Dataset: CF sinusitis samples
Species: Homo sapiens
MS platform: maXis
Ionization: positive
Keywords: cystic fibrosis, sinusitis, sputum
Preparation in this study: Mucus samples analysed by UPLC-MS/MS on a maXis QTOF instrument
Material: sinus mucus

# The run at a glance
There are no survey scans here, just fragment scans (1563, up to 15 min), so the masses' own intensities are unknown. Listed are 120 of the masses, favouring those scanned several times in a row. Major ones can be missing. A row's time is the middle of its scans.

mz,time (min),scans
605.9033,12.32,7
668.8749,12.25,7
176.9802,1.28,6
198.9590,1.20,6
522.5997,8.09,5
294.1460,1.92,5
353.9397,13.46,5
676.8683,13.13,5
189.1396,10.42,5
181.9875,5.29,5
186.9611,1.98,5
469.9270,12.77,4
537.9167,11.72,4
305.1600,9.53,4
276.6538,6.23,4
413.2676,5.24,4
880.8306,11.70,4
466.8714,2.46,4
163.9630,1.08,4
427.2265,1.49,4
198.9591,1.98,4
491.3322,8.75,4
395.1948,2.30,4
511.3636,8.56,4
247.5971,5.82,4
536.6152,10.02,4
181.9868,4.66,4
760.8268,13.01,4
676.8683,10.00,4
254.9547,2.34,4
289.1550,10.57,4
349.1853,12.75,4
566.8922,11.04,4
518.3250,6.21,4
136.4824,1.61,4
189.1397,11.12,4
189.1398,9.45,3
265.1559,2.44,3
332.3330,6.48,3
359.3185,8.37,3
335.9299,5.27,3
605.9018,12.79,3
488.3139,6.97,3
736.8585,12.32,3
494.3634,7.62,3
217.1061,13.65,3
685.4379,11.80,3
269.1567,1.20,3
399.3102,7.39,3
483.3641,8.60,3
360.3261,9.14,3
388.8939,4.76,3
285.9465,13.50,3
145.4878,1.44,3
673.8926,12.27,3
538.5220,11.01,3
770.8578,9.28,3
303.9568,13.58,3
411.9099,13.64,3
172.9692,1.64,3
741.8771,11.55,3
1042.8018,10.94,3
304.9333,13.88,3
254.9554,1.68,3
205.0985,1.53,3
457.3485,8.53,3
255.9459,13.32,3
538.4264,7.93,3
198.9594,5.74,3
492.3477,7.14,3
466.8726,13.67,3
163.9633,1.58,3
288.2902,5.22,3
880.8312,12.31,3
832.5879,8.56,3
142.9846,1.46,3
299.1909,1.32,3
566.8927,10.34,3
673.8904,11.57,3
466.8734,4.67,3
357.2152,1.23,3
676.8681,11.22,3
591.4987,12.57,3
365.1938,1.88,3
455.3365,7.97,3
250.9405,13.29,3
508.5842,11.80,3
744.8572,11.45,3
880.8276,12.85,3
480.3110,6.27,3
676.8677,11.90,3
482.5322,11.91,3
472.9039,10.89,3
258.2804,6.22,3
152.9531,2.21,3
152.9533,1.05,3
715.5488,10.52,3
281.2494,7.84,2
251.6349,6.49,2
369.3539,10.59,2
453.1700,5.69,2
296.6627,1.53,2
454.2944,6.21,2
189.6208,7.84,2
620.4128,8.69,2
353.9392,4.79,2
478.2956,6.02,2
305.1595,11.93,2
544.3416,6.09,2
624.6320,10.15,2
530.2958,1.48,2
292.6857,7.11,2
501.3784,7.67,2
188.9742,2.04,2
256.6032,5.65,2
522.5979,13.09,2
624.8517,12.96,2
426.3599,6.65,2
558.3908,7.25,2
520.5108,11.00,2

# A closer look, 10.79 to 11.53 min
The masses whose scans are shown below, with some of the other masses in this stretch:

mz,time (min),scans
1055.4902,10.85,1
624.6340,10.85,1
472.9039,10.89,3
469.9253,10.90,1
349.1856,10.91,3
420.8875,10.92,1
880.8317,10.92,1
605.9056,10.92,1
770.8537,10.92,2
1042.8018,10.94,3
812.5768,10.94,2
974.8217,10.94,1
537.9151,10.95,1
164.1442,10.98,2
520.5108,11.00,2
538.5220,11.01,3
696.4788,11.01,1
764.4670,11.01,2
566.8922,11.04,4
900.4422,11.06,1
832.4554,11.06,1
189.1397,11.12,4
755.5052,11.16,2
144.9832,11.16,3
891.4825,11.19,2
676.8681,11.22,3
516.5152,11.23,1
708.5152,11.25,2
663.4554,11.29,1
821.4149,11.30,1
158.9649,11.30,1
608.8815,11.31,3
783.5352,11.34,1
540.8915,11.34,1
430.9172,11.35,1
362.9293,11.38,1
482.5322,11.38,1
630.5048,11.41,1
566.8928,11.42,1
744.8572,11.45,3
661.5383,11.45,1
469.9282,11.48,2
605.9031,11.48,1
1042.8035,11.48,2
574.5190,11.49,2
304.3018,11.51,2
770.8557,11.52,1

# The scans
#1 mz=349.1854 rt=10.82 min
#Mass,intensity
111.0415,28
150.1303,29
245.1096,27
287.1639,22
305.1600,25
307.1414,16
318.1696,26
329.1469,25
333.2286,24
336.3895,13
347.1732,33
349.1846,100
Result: Ion formula probably C14H30NaO8+. Some main peaks are unassigned, so the spectrum may be mixed.

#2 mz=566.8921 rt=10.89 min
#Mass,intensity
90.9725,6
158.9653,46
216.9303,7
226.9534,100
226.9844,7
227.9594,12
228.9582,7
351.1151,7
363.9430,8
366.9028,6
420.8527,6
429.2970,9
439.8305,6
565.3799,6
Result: Likely salt cluster ion. This scan alone may not settle the call.

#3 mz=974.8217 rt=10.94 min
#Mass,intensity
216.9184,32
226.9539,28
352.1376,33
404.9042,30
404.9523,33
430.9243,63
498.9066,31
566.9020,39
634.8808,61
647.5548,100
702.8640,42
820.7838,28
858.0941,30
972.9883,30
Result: Ion formula probably C63H108NO6+. Some main peaks are unassigned, so the spectrum may be mixed.

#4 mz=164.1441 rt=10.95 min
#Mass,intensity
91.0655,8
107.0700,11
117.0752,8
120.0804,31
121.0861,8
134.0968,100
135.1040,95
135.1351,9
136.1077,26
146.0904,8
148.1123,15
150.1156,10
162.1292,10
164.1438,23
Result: C11H18N+; most likely C11H17N as [M+H]+. No structure assigned. This scan alone may not settle the call.
Peak assignments:
m/z 134.0968 C9H12N+
m/z 135.1040 C9H13N+•
m/z 148.1123 C10H14N+
m/z 164.1438 C11H18N+ precursor

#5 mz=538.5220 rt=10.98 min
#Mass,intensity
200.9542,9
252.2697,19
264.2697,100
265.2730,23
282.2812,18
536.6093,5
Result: Lipid: Cer 18:1;O2/16:0 (C34H67NO3, [M+H]+). Double-bond positions are not determined.
Peak assignments:
m/z 252.2697 C17H34N+
m/z 264.2697 C18H34N+
m/z 282.2812 C18H36NO+

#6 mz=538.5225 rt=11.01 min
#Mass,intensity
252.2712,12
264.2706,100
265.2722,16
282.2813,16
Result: Lipid: Cer 18:1;O2/16:0 (C34H67NO3, [M+H]+). Double-bond positions are not determined.
Peak assignments:
m/z 252.2712 C17H34N+
m/z 264.2706 C18H34N+
m/z 282.2813 C18H36NO+

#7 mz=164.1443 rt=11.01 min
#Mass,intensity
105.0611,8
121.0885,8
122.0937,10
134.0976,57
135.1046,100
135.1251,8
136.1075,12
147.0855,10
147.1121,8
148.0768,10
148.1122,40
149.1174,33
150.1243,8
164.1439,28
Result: C11H18N+; most likely C11H17N as [M+H]+. No structure assigned. This scan alone may not settle the call.
Peak assignments:
m/z 134.0976 C9H12N+
m/z 135.1046 C9H13N+•
m/z 148.1122 C10H14N+
m/z 164.1439 C11H18N+ precursor

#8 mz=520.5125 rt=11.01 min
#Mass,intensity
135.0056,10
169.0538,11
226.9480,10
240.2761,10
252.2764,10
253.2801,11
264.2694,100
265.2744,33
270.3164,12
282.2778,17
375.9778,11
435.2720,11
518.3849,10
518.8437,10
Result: Elutes with scan 5, and the two masses fit one molecule, C34H67NO3, as [M+H]+ there and [M+H-H2O]+ here. Cer 18:1;O2/16:0, C34H67NO3, [M+H-H2O]+; ceramide by its class-specific fragments.
Peak assignments:
m/z 264.2694 C18H34N+
m/z 270.3164 C18H40N+

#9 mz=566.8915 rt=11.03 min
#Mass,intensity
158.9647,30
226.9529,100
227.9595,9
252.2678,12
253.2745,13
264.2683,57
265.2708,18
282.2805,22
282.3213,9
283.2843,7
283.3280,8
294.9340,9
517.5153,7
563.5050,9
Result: Likely salt cluster ion. This scan alone may not settle the call.

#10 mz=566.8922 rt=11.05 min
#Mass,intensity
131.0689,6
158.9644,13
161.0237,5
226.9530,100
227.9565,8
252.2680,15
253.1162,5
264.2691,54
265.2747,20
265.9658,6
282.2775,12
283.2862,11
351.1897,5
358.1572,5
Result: Likely salt cluster ion. This scan alone may not settle the call.

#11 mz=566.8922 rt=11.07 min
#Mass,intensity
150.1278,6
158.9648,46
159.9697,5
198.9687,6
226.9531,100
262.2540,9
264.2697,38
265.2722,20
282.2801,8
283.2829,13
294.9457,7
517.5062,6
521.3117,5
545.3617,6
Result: Likely salt cluster ion. This scan alone may not settle the call.

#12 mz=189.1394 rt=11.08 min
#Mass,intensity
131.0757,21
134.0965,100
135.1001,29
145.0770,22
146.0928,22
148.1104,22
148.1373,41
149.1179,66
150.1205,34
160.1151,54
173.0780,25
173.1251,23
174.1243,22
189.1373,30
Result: Composition C12H17N2+; not identified further. This scan alone may not settle the call. Some main peaks are unassigned, so the spectrum may be mixed.

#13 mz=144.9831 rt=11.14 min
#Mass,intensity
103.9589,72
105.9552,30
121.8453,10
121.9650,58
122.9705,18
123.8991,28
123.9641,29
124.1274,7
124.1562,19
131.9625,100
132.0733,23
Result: Likely inorganic or metal-containing ion.

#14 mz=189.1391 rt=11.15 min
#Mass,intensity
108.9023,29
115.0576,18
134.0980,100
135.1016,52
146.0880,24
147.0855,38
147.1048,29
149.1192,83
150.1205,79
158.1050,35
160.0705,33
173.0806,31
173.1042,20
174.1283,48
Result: Composition C12H17N2+; not identified further. This scan alone may not settle the call. Some main peaks are unassigned, so the spectrum may be mixed.

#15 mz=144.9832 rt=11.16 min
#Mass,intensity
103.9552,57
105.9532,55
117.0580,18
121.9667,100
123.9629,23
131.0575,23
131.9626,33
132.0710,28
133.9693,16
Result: Likely inorganic or metal-containing ion.

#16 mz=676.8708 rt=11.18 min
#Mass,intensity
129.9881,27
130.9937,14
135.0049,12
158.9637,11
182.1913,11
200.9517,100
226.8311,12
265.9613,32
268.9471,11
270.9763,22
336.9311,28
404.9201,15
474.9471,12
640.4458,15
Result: Likely inorganic or metal-containing ion.

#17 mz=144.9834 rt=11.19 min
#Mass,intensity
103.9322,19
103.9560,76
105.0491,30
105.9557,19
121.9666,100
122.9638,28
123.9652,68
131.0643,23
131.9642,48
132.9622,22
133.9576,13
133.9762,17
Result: Likely inorganic or metal-containing ion.

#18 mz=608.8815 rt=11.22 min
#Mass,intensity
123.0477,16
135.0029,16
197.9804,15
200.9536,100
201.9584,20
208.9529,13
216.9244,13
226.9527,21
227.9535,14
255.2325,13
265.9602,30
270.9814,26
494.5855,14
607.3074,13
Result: Likely inorganic or metal-containing ion.

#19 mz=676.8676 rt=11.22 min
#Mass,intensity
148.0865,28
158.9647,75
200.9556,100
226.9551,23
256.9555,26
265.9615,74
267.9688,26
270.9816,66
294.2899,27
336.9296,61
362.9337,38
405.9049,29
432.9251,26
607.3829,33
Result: Likely inorganic or metal-containing ion.

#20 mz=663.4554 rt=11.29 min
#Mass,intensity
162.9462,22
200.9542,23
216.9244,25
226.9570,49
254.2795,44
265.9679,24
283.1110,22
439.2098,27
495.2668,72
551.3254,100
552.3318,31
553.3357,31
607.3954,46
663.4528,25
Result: Composition C42H64O4P+; not identified further. This scan alone may not settle the call. Some main peaks are unassigned, so the spectrum may be mixed.

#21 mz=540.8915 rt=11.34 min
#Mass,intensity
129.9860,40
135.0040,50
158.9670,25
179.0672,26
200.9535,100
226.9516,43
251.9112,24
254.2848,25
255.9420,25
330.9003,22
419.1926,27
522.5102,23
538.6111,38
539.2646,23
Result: Likely inorganic or metal-containing ion.

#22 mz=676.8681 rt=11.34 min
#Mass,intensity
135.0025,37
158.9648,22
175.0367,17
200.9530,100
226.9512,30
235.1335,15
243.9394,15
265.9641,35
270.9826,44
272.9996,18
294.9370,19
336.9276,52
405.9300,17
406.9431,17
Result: Likely inorganic or metal-containing ion.

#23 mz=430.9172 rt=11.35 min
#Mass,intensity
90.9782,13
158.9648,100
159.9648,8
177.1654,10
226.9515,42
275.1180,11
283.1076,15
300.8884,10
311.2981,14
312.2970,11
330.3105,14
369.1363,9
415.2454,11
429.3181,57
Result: Likely salt cluster ion.

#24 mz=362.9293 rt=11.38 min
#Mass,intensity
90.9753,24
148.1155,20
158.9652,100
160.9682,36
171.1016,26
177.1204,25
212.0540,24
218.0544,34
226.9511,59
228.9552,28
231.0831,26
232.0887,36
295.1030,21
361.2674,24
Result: Likely salt cluster ion. This scan alone may not settle the call.

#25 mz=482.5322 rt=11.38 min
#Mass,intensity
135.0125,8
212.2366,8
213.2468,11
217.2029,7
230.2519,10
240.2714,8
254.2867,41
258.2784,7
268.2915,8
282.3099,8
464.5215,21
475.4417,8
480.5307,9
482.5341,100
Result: Losses from the precursor: H2O to 464.5215. Candidate ion formulas, none certain: C32H68NO+, score 0.39. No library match.

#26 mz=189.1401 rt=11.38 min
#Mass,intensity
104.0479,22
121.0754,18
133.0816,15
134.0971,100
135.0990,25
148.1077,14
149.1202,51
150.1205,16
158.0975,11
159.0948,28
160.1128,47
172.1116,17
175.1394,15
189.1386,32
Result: C12H17N2+; most likely C12H16N2 as [M+H]+. No structure assigned. This scan alone may not settle the call.
Peak assignments:
m/z 134.0971 C9H12N+
m/z 149.1202 C10H15N+•
m/z 158.0975 C11H12N+
m/z 160.1128 C11H14N+
m/z 189.1386 C12H17N2+ precursor

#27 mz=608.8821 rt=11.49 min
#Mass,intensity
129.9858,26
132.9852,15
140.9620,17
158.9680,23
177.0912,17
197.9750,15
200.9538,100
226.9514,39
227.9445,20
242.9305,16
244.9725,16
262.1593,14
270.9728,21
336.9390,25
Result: Likely inorganic or metal-containing ion.

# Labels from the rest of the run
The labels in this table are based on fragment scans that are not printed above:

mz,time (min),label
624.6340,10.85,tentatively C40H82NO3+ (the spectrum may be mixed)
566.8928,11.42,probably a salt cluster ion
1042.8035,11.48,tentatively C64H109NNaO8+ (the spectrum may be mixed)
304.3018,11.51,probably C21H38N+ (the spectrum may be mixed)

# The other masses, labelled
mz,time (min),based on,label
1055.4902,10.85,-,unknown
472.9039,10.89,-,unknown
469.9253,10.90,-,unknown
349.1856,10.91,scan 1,tentatively C14H30NaO8+ (the spectrum may be mixed)
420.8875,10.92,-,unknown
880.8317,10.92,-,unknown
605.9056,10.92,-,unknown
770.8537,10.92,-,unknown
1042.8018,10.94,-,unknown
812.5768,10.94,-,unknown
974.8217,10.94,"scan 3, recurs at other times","tentatively C63H108NO6+ (the spectrum may be mixed) (perhaps background, or a peak's tail)"
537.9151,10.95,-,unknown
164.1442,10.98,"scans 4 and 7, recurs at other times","probably C11H17N [M+H]+ (perhaps background, or a peak's tail)"
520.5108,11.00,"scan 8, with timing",probably [M+H-H2O]+ of the molecule that gives 538.5220 (Cer 18:1;O2/16:0)
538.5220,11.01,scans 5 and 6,"Cer 18:1;O2/16:0, C34H67NO3 [M+H]+"
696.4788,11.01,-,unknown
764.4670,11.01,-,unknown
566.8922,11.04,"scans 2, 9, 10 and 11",probably a salt cluster ion
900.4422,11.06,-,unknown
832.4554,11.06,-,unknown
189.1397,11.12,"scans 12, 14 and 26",probably C12H16N2 [M+H]+
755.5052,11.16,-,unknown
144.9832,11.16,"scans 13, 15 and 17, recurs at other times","probably an inorganic or metal-containing ion (perhaps background, or a peak's tail)"
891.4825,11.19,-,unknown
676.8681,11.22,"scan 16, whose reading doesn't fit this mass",unknown
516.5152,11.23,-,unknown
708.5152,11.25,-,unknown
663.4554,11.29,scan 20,probably C42H64O4P+ (the spectrum may be mixed)
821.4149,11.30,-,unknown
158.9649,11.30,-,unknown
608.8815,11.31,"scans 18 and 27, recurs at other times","probably an inorganic or metal-containing ion (perhaps background, or a peak's tail)"
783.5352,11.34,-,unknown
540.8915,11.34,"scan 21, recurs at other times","probably an inorganic or metal-containing ion (perhaps background, or a peak's tail)"
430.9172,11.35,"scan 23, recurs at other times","probably a salt cluster ion (perhaps background, or a peak's tail)"
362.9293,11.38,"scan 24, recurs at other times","probably a salt cluster ion (perhaps background, or a peak's tail)"
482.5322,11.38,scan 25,unknown
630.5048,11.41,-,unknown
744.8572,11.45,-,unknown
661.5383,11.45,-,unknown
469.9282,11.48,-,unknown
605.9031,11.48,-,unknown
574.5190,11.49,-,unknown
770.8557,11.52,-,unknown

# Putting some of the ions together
- At 11.01 min, 2 masses probably come from one molecule, Cer 18:1;O2/16:0 (C34H67NO3): 538.5220 [M+H]+ and 520.5108 [M+H-H2O]+.